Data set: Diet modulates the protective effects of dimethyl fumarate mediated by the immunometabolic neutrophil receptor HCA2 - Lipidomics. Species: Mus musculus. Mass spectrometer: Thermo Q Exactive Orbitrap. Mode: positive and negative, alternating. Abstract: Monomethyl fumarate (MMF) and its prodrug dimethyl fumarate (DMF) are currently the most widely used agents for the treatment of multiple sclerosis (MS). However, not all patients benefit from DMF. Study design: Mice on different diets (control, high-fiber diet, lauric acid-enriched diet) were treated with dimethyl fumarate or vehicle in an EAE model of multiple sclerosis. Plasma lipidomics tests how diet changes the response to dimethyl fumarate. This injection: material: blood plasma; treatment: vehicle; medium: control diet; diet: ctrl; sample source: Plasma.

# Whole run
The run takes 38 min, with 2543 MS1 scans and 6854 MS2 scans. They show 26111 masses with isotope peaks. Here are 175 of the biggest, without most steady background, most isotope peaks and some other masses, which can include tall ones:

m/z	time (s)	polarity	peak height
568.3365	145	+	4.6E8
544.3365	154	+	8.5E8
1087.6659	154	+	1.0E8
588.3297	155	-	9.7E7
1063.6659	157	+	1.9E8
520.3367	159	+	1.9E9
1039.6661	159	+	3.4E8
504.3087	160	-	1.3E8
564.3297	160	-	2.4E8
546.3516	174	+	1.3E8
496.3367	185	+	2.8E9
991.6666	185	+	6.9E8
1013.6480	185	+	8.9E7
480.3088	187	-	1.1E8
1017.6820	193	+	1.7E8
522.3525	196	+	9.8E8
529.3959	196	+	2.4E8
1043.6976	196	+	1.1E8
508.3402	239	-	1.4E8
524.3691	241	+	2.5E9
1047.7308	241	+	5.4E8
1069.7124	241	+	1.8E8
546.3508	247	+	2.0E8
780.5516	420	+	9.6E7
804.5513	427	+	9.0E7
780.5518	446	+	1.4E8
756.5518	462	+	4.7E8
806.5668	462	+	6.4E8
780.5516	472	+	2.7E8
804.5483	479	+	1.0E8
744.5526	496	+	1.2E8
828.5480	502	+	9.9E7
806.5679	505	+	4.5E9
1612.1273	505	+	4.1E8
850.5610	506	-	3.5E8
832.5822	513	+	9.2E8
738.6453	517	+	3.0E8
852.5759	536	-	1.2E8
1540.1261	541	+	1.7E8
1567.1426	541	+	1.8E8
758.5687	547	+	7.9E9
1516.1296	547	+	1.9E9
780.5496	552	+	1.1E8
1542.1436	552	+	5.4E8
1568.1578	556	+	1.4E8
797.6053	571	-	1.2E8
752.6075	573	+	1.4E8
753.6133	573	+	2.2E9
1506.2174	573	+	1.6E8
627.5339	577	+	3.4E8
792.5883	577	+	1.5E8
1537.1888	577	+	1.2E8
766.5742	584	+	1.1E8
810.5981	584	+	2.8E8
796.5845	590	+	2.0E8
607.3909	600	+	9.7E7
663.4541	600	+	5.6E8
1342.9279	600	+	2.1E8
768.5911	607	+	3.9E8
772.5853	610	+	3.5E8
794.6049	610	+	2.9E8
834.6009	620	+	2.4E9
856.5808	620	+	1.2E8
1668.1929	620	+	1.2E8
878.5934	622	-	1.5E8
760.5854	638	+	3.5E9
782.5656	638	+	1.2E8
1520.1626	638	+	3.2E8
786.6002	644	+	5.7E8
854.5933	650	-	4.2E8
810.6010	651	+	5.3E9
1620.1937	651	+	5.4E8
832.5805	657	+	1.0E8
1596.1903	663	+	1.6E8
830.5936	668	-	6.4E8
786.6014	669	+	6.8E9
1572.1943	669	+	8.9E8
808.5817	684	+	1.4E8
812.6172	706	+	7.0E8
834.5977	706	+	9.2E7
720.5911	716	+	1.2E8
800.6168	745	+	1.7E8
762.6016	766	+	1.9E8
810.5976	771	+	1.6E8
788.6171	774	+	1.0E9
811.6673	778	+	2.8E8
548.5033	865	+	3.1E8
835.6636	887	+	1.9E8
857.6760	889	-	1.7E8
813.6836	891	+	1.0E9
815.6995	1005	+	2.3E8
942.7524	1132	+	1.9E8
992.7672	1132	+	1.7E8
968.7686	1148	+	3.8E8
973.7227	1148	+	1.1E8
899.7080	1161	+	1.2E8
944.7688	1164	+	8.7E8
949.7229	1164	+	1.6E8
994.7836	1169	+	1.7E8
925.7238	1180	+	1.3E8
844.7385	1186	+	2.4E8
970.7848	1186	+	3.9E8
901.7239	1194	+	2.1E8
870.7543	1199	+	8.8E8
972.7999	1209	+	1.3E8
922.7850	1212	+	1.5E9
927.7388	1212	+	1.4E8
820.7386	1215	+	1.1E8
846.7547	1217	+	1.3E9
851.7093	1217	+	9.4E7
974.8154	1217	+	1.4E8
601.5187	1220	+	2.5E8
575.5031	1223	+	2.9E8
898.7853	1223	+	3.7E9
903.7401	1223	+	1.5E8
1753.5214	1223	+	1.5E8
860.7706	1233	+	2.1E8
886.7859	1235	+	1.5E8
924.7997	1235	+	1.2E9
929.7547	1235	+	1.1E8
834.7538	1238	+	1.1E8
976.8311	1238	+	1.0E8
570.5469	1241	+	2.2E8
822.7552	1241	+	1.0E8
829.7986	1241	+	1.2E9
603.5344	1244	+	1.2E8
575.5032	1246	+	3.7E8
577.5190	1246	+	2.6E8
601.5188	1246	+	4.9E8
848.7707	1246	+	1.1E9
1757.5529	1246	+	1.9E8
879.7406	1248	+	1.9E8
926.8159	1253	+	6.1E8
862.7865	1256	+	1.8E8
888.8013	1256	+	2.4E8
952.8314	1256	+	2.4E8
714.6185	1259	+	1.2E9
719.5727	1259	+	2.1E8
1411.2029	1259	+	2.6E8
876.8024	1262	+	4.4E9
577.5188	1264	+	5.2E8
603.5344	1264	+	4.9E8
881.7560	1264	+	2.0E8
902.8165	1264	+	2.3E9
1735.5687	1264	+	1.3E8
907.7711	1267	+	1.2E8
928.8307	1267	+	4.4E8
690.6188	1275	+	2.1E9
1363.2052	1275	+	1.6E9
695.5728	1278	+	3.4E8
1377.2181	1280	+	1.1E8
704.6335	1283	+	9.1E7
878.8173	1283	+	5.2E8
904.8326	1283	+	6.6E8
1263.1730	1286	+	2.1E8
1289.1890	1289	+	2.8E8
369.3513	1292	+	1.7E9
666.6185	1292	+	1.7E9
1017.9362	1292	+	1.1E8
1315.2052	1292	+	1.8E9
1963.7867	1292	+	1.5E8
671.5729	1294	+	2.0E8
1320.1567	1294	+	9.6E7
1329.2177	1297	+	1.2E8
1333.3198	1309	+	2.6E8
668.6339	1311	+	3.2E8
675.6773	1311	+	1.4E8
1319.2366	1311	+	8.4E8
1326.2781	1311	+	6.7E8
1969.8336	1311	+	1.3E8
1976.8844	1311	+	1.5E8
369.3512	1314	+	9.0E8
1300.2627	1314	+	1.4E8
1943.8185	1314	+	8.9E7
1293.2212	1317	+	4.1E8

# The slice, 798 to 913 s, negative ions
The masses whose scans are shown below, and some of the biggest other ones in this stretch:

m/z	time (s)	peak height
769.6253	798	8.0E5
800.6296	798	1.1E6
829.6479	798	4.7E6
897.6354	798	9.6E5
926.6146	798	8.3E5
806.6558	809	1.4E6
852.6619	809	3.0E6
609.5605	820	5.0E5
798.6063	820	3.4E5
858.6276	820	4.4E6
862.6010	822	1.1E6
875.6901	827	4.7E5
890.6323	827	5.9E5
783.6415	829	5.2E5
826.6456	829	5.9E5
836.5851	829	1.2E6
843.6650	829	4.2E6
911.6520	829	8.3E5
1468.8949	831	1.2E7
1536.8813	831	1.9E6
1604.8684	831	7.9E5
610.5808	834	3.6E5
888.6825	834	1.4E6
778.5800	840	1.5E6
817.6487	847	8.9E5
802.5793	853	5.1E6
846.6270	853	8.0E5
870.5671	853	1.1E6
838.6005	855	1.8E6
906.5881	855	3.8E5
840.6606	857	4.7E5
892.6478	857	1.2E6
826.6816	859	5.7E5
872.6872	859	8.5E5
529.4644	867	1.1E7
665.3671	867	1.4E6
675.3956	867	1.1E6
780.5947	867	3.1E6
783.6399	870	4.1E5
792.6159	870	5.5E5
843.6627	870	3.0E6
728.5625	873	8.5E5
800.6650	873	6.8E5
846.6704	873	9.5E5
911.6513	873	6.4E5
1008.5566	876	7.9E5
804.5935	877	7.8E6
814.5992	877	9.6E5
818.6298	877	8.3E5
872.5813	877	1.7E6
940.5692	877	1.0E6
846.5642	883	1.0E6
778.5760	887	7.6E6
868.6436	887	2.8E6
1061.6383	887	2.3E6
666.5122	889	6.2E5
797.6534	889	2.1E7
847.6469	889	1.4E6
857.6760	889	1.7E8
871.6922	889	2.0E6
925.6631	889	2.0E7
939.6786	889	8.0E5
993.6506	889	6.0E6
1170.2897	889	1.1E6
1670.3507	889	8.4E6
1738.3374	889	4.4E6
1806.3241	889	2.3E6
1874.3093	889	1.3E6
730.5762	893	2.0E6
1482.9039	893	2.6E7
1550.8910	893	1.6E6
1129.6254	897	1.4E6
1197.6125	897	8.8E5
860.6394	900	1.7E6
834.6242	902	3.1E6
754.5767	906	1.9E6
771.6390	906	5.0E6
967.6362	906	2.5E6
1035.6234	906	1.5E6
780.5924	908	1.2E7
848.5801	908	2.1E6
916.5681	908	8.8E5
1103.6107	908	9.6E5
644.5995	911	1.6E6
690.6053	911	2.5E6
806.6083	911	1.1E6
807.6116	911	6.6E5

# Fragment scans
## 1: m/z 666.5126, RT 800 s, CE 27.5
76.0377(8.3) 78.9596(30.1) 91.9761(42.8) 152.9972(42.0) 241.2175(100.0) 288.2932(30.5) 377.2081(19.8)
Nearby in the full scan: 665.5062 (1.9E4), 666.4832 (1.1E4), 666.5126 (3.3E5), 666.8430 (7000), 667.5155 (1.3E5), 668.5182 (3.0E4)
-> Candidate ion formulas, none certain: C35H73NO8P-, score 0.23. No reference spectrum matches.

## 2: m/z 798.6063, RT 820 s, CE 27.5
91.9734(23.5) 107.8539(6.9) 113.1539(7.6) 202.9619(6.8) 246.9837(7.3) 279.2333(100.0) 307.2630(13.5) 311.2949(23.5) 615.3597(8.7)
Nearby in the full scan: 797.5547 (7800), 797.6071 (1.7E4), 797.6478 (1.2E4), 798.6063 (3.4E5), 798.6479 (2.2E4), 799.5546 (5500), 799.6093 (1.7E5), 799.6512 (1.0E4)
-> C45H85NO8P-; most likely C45H86NO8P as [M-H]-. No structure assigned. A better scan would help confirm this.
Fragment ions:
  279.2333: C18H31O2-
  307.2630: C20H35O2-
  311.2949: C20H39O2-
Ranked candidates for C45H86NO8P [M-H]-:
  CCCCCC=CCC=CCCCCCCCCCC(=O)OCC(COP(=O)(O)OCCN(C)C)OC(=O)CCCCCCCCCCCCCCCCC, p=21%
  CCCCCC=CCC=CCCCCCCCCCC(=O)OC(COC(=O)CCCCCCCCCCCCCCCCC)COP(=O)(O)OCCN(C)C, p=16%
  other, p=63%

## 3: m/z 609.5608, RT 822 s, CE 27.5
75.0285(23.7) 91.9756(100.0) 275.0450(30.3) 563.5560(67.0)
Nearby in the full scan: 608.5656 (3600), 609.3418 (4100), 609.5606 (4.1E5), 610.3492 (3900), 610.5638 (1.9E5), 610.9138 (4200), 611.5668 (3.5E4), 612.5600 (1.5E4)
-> Likely inorganic or metal-containing ion.

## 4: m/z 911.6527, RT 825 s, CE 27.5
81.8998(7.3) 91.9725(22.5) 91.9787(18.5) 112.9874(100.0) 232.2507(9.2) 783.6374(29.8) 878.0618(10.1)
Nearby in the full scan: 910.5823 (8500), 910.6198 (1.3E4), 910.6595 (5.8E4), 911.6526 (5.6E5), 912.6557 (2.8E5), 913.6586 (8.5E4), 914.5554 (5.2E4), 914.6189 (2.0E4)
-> Best ion formula, uncertain: C48H93N2NaO10P-. Another ion of the same compound would help confirm this.
Fragment ions:
  112.9874: C4HO4-

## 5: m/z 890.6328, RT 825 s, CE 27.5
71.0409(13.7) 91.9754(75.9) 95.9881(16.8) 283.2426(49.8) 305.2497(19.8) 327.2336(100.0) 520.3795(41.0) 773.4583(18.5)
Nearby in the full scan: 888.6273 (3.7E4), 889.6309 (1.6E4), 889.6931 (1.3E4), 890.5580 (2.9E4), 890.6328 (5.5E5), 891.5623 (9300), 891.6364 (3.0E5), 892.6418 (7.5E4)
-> Tentatively the lipid PC O-42:7 (C50H88NO7P, [M+HCOO]-). A better scan would help confirm this.
Fragment ions:
  283.2426: C21H31-
  305.2497: C20H33O2-

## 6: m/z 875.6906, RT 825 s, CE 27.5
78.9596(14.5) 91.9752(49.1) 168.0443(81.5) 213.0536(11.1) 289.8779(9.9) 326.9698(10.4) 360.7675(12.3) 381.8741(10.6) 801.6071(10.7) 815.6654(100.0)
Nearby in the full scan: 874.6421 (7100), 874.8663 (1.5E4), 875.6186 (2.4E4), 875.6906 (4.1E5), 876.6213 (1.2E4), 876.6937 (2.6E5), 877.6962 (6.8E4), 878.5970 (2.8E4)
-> Probably SM 42:1;O3, C47H95N2O7P, as [M+HCOO]-. A better scan would help confirm this.
Fragment ions:
  78.9596: O3P-
  168.0443: C4H11NO4P-
  801.6071: C45H86O9P- (loss of C3H10N2)
  815.6654: C46H92N2O7P- (loss of C2H4O2)

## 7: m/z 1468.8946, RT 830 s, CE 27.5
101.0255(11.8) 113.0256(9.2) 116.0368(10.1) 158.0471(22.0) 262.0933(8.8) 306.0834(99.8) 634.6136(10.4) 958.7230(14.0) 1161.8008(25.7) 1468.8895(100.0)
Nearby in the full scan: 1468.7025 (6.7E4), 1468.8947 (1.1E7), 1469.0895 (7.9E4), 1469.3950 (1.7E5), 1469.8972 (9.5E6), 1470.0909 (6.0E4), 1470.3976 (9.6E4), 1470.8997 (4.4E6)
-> Small ions: 113.0256 C5H5O3-, 101.0255 C4H5O3-. Formula: undetermined. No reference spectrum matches.

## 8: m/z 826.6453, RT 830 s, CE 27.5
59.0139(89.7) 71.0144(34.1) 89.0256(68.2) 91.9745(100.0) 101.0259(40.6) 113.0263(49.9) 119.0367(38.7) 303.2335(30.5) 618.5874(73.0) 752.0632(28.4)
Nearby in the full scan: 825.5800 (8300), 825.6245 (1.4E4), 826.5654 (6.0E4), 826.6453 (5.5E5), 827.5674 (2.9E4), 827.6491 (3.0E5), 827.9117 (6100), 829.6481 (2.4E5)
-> Best ion formula, uncertain: C47H88NO10-. Another ion of the same compound would help confirm this.
Fragment ions:
  59.0139: C2H3O2-
  71.0144: C3H3O2-
  89.0256: C3H5O3-
  101.0259: C4H5O3-
  303.2335: C20H31O2-
  618.5874: C40H76NO3-

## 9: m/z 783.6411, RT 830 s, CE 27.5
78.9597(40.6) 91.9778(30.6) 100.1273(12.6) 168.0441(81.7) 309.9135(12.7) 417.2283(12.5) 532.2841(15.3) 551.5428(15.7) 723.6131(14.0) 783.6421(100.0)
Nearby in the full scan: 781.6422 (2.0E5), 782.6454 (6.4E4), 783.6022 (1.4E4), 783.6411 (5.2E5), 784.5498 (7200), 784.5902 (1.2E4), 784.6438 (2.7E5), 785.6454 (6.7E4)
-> Best ion formula, uncertain: C45H88N2O6P-. Another ion of the same compound would help confirm this.
Fragment ions:
  78.9597: O3P-
  168.0441: C4H11NO4P-
  723.6131: C44H84O5P- (loss of CH4N2O)
  783.6421: C45H88N2O6P- (precursor)

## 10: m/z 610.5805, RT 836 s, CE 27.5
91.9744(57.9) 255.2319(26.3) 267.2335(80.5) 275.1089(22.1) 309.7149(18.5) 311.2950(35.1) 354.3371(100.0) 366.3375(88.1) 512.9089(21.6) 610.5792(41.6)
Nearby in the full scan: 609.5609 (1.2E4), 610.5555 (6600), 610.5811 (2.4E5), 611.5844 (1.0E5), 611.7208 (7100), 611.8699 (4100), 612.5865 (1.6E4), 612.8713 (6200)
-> Tentatively the lipid Cer 38:0;O3 (C38H77NO4, [M-H]-). Another ion of the same compound would help confirm this.
Fragment ions:
  255.2319: C16H31O2-
  267.2335: C17H31O2-
  311.2950: C20H39O2-
  354.3371: C22H44NO2-
  366.3375: C23H44NO2-
  610.5792: C38H76NO4- (precursor)

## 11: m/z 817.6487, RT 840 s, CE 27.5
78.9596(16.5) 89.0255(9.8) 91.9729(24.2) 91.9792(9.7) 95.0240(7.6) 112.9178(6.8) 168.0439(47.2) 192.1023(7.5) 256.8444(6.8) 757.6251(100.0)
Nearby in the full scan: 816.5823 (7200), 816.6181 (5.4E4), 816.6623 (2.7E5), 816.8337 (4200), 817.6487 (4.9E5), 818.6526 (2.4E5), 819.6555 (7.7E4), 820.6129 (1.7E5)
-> Probably SM 39:1;O2, C44H89N2O6P, as [M+HCOO]-.
Fragment ions:
  78.9596: O3P-
  89.0255: C3H5O3-
  168.0439: C4H11NO4P-
  192.1023: C11H14NO2-
  757.6251: C43H86N2O6P- (loss of C2H4O2)

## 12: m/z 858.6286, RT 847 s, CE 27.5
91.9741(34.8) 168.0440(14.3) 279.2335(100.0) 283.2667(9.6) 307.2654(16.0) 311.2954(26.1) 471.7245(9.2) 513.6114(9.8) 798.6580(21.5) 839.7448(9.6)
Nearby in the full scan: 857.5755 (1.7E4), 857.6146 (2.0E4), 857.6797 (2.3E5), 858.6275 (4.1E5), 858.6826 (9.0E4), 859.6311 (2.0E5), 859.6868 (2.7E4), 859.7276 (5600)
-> C47H89NO10P-; most likely C46H88NO8P as [M+HCOO]-. No structure assigned. A better scan would help confirm this.
Fragment ions:
  168.0440: C4H11NO4P-
  279.2335: C18H31O2-
  283.2667: C18H35O2-
  307.2654: C20H35O2-
  311.2954: C20H39O2-

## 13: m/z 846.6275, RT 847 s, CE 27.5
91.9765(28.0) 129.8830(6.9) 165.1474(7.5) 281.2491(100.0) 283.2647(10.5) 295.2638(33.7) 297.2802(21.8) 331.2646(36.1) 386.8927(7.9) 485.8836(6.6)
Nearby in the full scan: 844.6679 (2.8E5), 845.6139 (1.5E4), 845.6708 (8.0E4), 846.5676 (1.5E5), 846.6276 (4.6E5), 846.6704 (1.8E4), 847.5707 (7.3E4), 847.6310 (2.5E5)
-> C46H89NO10P-; most likely C45H88NO8P as [M+HCOO]-. No structure assigned. Class: Glycerophospholipids. A better scan would help confirm this.
Fragment ions:
  281.2491: C18H33O2-
  283.2647: C18H35O2-
  295.2638: C19H35O2-
  297.2802: C19H37O2-
  331.2646: C22H35O2-

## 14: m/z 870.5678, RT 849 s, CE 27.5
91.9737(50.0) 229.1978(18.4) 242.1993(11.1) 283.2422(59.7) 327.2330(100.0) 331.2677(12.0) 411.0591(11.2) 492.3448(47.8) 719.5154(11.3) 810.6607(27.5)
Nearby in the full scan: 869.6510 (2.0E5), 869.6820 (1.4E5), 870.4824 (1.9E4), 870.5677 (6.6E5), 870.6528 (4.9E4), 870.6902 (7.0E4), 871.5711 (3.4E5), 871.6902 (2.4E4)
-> Tentatively the lipid PE O-42:7 (C47H82NO7P, [M-H+HCOONa]-). Another ion of the same compound would help confirm this.
Fragment ions:
  229.1978: C17H25-
  331.2677: C22H35O2-

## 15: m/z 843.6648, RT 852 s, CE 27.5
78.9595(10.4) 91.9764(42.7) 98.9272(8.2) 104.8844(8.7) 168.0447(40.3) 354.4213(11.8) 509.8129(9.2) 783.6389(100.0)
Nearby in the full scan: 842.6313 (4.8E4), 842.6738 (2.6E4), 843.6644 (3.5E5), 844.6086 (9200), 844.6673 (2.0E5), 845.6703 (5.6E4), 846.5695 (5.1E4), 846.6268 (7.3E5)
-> Probably SM 41:2;O2, C46H91N2O6P, as [M+HCOO]-. A better scan would help confirm this.
Fragment ions:
  78.9595: O3P-
  783.6389: C45H88N2O6P- (loss of C2H4O2)

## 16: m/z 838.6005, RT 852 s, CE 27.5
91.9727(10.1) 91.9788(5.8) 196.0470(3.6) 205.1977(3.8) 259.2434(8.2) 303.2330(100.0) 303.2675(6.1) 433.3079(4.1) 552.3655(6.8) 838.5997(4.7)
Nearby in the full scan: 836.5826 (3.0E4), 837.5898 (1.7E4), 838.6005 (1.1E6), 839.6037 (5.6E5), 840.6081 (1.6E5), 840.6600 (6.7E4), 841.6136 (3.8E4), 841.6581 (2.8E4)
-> C47H85NO9P-; most likely C46H84NO7P as [M+HCOO]-. No structure assigned.
Fragment ions:
  259.2434: C19H31-
  303.2330: C20H31O2-
  433.3079: C23H46O5P-
  552.3655: C27H55NO8P-
  838.5997: C47H85NO9P- (precursor)

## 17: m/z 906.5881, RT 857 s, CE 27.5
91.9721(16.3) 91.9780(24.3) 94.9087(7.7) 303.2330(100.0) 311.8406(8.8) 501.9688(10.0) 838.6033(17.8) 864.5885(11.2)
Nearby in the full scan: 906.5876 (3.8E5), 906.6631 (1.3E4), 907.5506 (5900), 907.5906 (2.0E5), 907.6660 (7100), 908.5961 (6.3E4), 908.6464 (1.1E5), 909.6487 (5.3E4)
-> Elutes with scan 16, and together they fit one molecule, C46H84NO7P, as [M+HCOO]- there and [M+HCOO+HCOONa]- here. That would make the ion C48H86NNaO11P-.
Fragment ions:
  864.5885: C47H86NaO10P-•

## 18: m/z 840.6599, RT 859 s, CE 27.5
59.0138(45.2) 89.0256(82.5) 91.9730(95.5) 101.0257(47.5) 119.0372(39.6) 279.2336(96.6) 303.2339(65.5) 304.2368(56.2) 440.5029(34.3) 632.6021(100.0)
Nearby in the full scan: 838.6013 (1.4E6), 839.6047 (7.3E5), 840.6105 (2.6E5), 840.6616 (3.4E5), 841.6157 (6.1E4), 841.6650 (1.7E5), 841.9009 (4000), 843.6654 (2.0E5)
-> Best ion formula, uncertain: C48H90NO10-.
Fragment ions:
  59.0138: C2H3O2-
  89.0256: C3H5O3-
  101.0257: C4H5O3-
  119.0372: C7H5NO-•
  279.2336: C18H31O2-
  303.2339: C20H31O2-
  632.6021: C41H78NO3-

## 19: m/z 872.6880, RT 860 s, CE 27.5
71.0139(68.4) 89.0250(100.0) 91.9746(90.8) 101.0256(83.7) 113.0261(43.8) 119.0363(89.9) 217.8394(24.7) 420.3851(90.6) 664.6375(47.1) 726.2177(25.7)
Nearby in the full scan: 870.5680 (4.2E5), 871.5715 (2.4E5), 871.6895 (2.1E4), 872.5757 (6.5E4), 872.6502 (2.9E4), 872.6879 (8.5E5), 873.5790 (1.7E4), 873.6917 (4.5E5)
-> Best ion formula, uncertain: C49H94NO11-.
Fragment ions:
  71.0139: C3H3O2-
  89.0250: C3H5O3-
  101.0256: C4H5O3-
  119.0363: C4H7O4-
  420.3851: C27H50NO2-

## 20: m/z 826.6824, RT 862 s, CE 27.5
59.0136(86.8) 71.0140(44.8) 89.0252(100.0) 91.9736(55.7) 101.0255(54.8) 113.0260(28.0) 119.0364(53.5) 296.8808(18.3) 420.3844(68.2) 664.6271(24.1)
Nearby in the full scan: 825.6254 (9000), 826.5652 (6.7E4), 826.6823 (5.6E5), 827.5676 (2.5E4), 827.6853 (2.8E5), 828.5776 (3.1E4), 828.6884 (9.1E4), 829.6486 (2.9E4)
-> Probably HexCer 42:1;O3, C48H93NO9, as [M-H]-. A better scan would help confirm this.
Fragment ions:
  59.0136: C2H3O2-
  71.0140: C3H3O2-
  89.0252: C3H5O3-
  101.0255: C4H5O3-
  113.0260: C5H5O3-
  119.0364: C4H7O4-
  420.3844: C27H50NO2-
  664.6271: C42H82NO4- (loss of C6H10O5)

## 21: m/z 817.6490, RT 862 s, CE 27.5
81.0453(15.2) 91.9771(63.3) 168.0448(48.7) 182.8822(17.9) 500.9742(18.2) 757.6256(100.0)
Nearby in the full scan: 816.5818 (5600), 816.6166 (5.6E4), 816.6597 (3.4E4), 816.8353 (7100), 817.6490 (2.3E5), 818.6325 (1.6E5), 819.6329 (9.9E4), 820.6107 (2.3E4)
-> Probably SM 39:1;O2, C44H89N2O6P, as [M+HCOO]-. A better scan would help confirm this.
Fragment ions:
  81.0453: C4H5N2-
  757.6256: C43H86N2O6P- (loss of C2H4O2)

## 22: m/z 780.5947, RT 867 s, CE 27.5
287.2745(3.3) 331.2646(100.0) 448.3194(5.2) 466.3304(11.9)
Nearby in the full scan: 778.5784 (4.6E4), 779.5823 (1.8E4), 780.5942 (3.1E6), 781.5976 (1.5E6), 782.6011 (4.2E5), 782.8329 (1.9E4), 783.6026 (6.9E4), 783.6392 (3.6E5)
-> Probably PE O-40:4, C45H84NO7P, as [M-H]-.
Fragment ions:
  331.2646: C22H35O2-
  448.3194: C23H47NO5P-
  466.3304: C23H49NO6P-

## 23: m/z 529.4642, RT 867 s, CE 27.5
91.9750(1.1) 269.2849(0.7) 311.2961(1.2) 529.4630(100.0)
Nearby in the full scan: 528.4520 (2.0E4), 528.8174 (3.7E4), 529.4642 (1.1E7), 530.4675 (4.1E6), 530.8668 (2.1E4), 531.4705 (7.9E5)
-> Best ion formula, uncertain: C35H61O3-.
Fragment ions:
  269.2849: C18H37O-
  311.2961: C20H39O2-
  529.4630: C35H61O3- (precursor)
Ranked candidates for C35H62O3 [M-H]-:
  Irganox 1076, CCCCCCCCCCCCCCCCCCOC(=O)CCc1cc(C(C)(C)C)c(O)c(C(C)(C)C)c1, p=26%
  octadecyl 3-(2,6-ditert-butyl-4-hydroxyphenyl)propanoate, CCCCCCCCCCCCCCCCCCOC(=O)CCc1c(C(C)(C)C)cc(O)cc1C(C)(C)C, p=10%
  octadecyl 3-(2,3-ditert-butyl-4-hydroxyphenyl)propanoate, CCCCCCCCCCCCCCCCCCOC(=O)CCc1ccc(O)c(C(C)(C)C)c1C(C)(C)C, p=7%
  CCCCCCCCCCCC(CCCCCC)OC(=O)CCc1cc(C(C)(C)C)c(O)c(C(C)(C)C)c1, p=4%
  octadecyl 3-(2,5-ditert-butyl-4-hydroxyphenyl)propanoate, CCCCCCCCCCCCCCCCCCOC(=O)CCc1cc(C(C)(C)C)c(O)cc1C(C)(C)C, p=4%
  other, p=49%

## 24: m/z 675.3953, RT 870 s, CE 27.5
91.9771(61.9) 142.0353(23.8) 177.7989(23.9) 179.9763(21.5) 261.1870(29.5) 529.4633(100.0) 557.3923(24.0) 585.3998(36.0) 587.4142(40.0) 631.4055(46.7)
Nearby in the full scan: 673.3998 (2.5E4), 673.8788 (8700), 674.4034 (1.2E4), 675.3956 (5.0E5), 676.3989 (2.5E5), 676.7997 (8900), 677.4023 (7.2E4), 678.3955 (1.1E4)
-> Neutral losses: CO2 to 631.4055. Formula: undetermined. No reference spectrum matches.

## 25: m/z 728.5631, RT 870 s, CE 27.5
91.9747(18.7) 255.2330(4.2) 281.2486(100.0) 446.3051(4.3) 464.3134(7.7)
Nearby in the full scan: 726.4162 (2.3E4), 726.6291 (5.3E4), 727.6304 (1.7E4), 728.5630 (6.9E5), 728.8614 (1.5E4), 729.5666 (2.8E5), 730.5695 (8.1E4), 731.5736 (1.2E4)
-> Best ion formula, uncertain: C41H79NO7P-. Class: Glycerophospholipids.
Fragment ions:
  255.2330: C16H31O2-
  281.2486: C18H33O2-
  446.3051: C23H45NO5P-
  464.3134: C23H47NO6P-

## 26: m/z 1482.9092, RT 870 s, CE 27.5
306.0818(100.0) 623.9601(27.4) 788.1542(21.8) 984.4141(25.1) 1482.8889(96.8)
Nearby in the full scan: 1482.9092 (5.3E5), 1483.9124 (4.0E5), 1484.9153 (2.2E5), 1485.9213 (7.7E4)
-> Best ion formula, uncertain: C73H132N3O27-. A better scan would help confirm this.
Ranked candidates for C73H133N3O27 [M-H]-:
  CCCCCCCCCCCCCC=CC(O)C(COC1OC(CO)C(OC2OC(CO)C(OC3OC(CO)C(O)C(O)C3NC(C)=O)C(OC3(C(=O)O)CC(O)C(NC(=O)CO)C(C(O)C(O)CO)O3)C2O)C(O)C1O)NC(=O)CCCCCCCCCCCCCCCCCCCCCCC, p=14%
  GM2 t18:0/24:1, CCCCCCCCC=CCCCCCCCCCCCCCC(=O)NC(COC1OC(CO)C(OC2OC(CO)C(OC3OC(CO)C(O)C(O)C3NC(C)=O)C(OC3(C(=O)O)CC(O)C(NC(C)=O)C(C(O)C(O)CO)O3)C2O)C(O)C1O)C(O)C(O)CCCCCCCCCCCCCC, p=3%
  other, p=83%

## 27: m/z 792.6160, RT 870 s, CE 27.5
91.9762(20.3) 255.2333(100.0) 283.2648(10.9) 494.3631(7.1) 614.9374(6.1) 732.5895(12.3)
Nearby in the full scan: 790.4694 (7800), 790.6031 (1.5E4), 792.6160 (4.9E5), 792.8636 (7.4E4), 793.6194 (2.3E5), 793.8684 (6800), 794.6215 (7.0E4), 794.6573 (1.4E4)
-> Tentatively the lipid PC O-33:0 (C41H84NO7P, [M+CH3COO]-). A better scan would help confirm this.
Fragment ions:
  255.2333: C16H31O2-
  283.2648: C18H35O2-
  494.3631: C25H53NO6P-
  732.5895: C41H83NO7P- (loss of C2H4O2)

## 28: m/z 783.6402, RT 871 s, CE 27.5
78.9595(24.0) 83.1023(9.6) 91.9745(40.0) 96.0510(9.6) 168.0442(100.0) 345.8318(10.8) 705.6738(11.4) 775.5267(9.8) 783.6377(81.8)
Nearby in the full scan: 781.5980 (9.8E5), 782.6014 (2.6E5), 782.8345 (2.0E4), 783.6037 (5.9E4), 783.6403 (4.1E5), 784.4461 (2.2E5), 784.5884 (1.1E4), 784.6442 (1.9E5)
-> Best ion formula, uncertain: C45H88N2O6P-. Another ion of the same compound would help confirm this.
Fragment ions:
  78.9595: O3P-
  168.0442: C4H11NO4P-
  783.6377: C45H88N2O6P- (precursor)

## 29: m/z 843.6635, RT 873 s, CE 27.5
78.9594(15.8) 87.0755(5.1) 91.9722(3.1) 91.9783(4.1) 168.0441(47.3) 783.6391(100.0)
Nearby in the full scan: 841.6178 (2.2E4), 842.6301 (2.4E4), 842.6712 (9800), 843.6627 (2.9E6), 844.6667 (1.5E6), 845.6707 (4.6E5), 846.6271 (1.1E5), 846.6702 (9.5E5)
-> SM 41:2;O2, C46H91N2O6P, [M+HCOO]-; sphingomyelin by its class-specific fragments.
Fragment ions:
  78.9594: O3P-
  168.0441: C4H11NO4P-
  783.6391: C45H88N2O6P- (loss of C2H4O2)

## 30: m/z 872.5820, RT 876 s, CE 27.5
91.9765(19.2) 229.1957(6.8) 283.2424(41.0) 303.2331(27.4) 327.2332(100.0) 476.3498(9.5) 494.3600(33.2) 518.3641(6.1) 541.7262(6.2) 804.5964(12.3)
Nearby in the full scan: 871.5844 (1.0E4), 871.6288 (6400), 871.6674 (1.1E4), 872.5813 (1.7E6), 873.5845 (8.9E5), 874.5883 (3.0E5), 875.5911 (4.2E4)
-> Probably PE O-42:6, C47H84NO7P, as [M-H+HCOONa]-. Another ion of the same compound would help confirm this.

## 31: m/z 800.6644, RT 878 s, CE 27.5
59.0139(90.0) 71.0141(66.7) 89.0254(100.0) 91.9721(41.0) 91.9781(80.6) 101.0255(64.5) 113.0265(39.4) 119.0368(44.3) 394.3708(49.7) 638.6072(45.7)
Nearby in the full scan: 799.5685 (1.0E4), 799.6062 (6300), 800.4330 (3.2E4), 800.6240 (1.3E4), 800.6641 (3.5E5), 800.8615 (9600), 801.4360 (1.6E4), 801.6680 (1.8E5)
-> Tentatively the lipid HexCer 40:0;O3 (C46H91NO9, [M-H]-).
Fragment ions:
  59.0139: C2H3O2-
  71.0141: C3H3O2-
  89.0254: C3H5O3-
  101.0255: C4H5O3-
  394.3708: C25H48NO2-
  638.6072: C40H80NO4- (loss of C6H10O5)

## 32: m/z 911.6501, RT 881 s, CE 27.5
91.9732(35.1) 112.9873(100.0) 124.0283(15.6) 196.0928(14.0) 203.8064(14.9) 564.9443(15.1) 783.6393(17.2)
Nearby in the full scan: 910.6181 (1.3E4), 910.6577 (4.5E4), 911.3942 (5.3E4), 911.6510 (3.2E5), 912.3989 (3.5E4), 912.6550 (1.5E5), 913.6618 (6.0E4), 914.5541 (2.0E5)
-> Elutes with scan 29, and the two masses fit one molecule, C46H91N2O6P, as [M+HCOO]- there and [M+HCOO+HCOONa]- here. Without that clue: Probably SM 41:2;O2, C46H91N2O6P, as [M+CF3COO]-. Another ion of the same compound would help confirm this.
Fragment ions:
  112.9873: C4HO4-

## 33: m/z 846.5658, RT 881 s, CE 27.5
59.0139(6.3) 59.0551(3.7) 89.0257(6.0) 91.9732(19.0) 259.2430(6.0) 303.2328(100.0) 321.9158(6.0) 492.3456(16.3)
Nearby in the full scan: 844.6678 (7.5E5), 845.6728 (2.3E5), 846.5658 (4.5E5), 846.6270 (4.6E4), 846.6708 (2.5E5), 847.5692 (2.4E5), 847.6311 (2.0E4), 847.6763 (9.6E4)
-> Tentatively the lipid PE O-40:5 (C45H82NO7P, [M-H+HCOONa]-). Another ion of the same compound would help confirm this.
Fragment ions:
  59.0139: C2H3O2-
  89.0257: C3H5O3-

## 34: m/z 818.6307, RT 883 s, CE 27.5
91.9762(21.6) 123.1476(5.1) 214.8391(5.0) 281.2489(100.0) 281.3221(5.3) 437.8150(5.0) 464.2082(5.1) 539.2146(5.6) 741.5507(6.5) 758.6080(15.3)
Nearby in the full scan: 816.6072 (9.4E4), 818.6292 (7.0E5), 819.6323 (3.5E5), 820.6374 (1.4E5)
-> Tentatively the lipid PC O-36:1 (C44H88NO7P, [M+HCOO]-).
Fragment ions:
  281.2489: C18H33O2-
  281.3221: C20H41-
  741.5507: C42H78O8P-
  758.6080: C43H85NO7P- (loss of C2H4O2)

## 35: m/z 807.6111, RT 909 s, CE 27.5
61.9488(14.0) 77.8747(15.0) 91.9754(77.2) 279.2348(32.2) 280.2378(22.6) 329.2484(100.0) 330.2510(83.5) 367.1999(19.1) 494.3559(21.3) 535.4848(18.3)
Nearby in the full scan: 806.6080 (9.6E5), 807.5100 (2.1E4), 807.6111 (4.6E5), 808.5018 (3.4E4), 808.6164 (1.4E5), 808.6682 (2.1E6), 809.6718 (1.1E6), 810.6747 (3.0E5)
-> Tentatively the lipid SM 39:1;O2 (C44H89N2O6P, [M+Cl]-). Another ion of the same compound would help confirm this.
Fragment ions:
  279.2348: C18H31O2-
  329.2484: C22H33O2-
  494.3559: C26H54ClNO3P-

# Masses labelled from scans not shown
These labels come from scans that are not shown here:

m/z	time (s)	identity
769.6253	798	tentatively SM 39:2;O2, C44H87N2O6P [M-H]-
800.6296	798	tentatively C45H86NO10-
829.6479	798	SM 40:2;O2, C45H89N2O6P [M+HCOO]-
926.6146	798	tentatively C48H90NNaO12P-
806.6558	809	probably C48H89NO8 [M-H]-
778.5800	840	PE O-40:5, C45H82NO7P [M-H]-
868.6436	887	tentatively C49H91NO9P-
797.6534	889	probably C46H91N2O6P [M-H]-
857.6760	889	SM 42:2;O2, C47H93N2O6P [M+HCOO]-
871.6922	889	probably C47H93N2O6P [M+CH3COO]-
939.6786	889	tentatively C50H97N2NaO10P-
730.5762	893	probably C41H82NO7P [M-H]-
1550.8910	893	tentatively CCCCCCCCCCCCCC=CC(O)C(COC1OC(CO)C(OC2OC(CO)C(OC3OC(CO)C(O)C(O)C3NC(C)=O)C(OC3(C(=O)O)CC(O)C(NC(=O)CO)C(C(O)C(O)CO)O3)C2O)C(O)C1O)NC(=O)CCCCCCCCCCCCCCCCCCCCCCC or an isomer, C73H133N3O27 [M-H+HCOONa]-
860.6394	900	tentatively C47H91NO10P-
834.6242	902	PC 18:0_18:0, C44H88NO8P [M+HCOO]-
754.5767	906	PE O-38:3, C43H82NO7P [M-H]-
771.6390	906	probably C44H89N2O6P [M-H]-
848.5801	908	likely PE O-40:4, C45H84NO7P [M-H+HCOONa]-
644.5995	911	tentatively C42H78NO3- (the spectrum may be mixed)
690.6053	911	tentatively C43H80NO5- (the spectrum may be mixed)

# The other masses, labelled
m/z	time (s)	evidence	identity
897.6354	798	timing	probably [M+HCOO+HCOONa]- of the molecule that gives 829.6479 (SM 40:2;O2)
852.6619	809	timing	probably [M+HCOO]- of the molecule that gives 806.6558 (C48H89NO8)
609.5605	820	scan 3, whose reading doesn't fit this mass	no label
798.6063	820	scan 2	probably C45H86NO8P [M-H]-
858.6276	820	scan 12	probably C46H88NO8P [M+HCOO]-
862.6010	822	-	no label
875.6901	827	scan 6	likely SM 42:1;O3, C47H95N2O7P [M+HCOO]-
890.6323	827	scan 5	tentatively PC O-42:7, C50H88NO7P [M+HCOO]-
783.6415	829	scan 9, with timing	C45H88N2O6P-, probably an in-source fragment of the molecule that gives 843.6650 (likely SM 41:2;O2)
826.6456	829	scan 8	tentatively C47H88NO10-
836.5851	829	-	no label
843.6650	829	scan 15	likely SM 41:2;O2, C46H91N2O6P [M+HCOO]-
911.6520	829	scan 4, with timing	probably [M+HCOO+HCOONa]- of the molecule that gives 843.6650 (likely SM 41:2;O2)
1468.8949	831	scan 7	no label
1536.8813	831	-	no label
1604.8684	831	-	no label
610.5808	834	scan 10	tentatively Cer 38:0;O3, C38H77NO4 [M-H]-
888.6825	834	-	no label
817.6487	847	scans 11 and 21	likely SM 39:1;O2, C44H89N2O6P [M+HCOO]-
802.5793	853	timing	probably [M-H]- of the molecule that gives 870.5671 (tentatively PE O-42:7)
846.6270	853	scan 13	probably C45H88NO8P [M+HCOO]-
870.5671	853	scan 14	tentatively PE O-42:7, C47H82NO7P [M-H+HCOONa]-
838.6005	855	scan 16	probably C46H84NO7P [M+HCOO]-
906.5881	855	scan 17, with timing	probably [M+HCOO+HCOONa]- of the molecule that gives 838.6005 (C46H84NO7P)
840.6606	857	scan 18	tentatively C48H90NO10-
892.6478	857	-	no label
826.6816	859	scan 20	likely HexCer 42:1;O3, C48H93NO9 [M-H]-
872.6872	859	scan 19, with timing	probably [M+HCOO]- of the molecule that gives 826.6816 (likely HexCer 42:1;O3)
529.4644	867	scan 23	tentatively C35H61O3-
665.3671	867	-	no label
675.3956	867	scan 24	no label
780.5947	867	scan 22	likely PE O-40:4, C45H84NO7P [M-H]-
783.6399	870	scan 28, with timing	C45H88N2O6P-, probably an in-source fragment of the molecule that gives 843.6627 (SM 41:2;O2)
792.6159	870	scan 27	tentatively PC O-33:0, C41H84NO7P [M+CH3COO]-
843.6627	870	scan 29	SM 41:2;O2, C46H91N2O6P [M+HCOO]-
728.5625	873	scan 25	tentatively C41H79NO7P-
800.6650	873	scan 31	tentatively HexCer 40:0;O3, C46H91NO9 [M-H]-
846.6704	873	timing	probably [M+HCOO]- of the molecule that gives 800.6650 (tentatively HexCer 40:0;O3)
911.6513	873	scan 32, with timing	likely SM 41:2;O2, C46H91N2O6P [M+CF3COO]-, though it may just be [M+HCOO+HCOONa]- of the molecule that gives 843.6627 (SM 41:2;O2)
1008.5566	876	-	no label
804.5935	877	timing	probably [M-H]- of the molecule that gives 872.5813 (likely PE O-42:6)
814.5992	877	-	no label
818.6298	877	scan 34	tentatively PC O-36:1, C44H88NO7P [M+HCOO]-
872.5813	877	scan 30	likely PE O-42:6, C47H84NO7P [M-H+HCOONa]-
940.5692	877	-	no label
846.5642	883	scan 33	tentatively PE O-40:5, C45H82NO7P [M-H+HCOONa]-
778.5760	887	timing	probably [M-H]- of the molecule that gives 846.5642 (tentatively PE O-40:5)
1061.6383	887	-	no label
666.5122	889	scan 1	no label
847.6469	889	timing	probably [M+Cl]- of the molecule that gives 857.6760 (SM 42:2;O2)
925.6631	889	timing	probably [M+HCOO+HCOONa]- of the molecule that gives 857.6760 (SM 42:2;O2)
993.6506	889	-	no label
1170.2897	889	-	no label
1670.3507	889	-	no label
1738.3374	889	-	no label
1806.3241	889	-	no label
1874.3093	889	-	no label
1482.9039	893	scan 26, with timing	probably [M-H]- of the molecule that gives 1550.8910 (C73H133N3O27)
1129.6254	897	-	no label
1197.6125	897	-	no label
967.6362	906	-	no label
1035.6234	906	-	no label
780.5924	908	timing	probably [M-H]- of the molecule that gives 848.5801 (likely PE O-40:4)
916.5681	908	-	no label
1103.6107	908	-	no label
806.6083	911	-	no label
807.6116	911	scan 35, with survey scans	probably an isotope peak of 806.6083, and not the ion that its scan alone suggests

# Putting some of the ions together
- At 798 s, 2 masses probably come from one molecule, SM 40:2;O2 (C45H89N2O6P): 829.6479 [M+HCOO]- and 897.6354 [M+HCOO+HCOONa]-.
- At 809 s, 2 masses probably come from one molecule, C48H89NO8: 806.6558 [M-H]- and 852.6619 [M+HCOO]-.
- At 829 s, 3 masses probably come from one molecule, likely SM 41:2;O2 (C46H91N2O6P): 843.6650 [M+HCOO]-, 911.6520 [M+HCOO+HCOONa]- and 783.6415 fragment.
- At 853 s, 2 masses probably come from one molecule, tentatively PE O-42:7 (C47H82NO7P): 870.5671 [M-H+HCOONa]- and 802.5793 [M-H]-.
- At 855 s, 2 masses probably come from one molecule, C46H84NO7P: 838.6005 [M+HCOO]- and 906.5881 [M+HCOO+HCOONa]-.
- At 859 s, 2 masses probably come from one molecule, likely HexCer 42:1;O3 (C48H93NO9): 826.6816 [M-H]- and 872.6872 [M+HCOO]-.
- At 870 s, 2 masses probably come from one molecule, SM 41:2;O2 (C46H91N2O6P): 843.6627 [M+HCOO]- and 783.6399 fragment.
- At 873 s, 2 masses probably come from one molecule, tentatively HexCer 40:0;O3 (C46H91NO9): 800.6650 [M-H]- and 846.6704 [M+HCOO]-.
- At 877 s, 2 masses probably come from one molecule, likely PE O-42:6 (C47H84NO7P): 872.5813 [M-H+HCOONa]- and 804.5935 [M-H]-.
- At 883 s, 2 masses probably come from one molecule, tentatively PE O-40:5 (C45H82NO7P): 846.5642 [M-H+HCOONa]- and 778.5760 [M-H]-.
- At 889 s, 3 masses probably come from one molecule, SM 42:2;O2 (C47H93N2O6P): 857.6760 [M+HCOO]-, 847.6469 [M+Cl]- and 925.6631 [M+HCOO+HCOONa]-.
- At 893 s, 2 masses probably come from one molecule, tentatively CCCCCCCCCCCCCC=CC(O)C(COC1OC(CO)C(OC2OC(CO)C(OC3OC(CO)C(O)C(O)C3NC(C)=O)C(OC3(C(=O)O)CC(O)C(NC(=O)CO)C(C(O)C(O)CO)O3)C2O)C(O)C1O)NC(=O)CCCCCCCCCCCCCCCCCCCCCCC or an isomer (C73H133N3O27): 1550.8910 [M-H+HCOONa]- and 1482.9039 [M-H]-.
- At 908 s, 2 masses probably come from one molecule, likely PE O-40:4 (C45H84NO7P): 848.5801 [M-H+HCOONa]- and 780.5924 [M-H]-.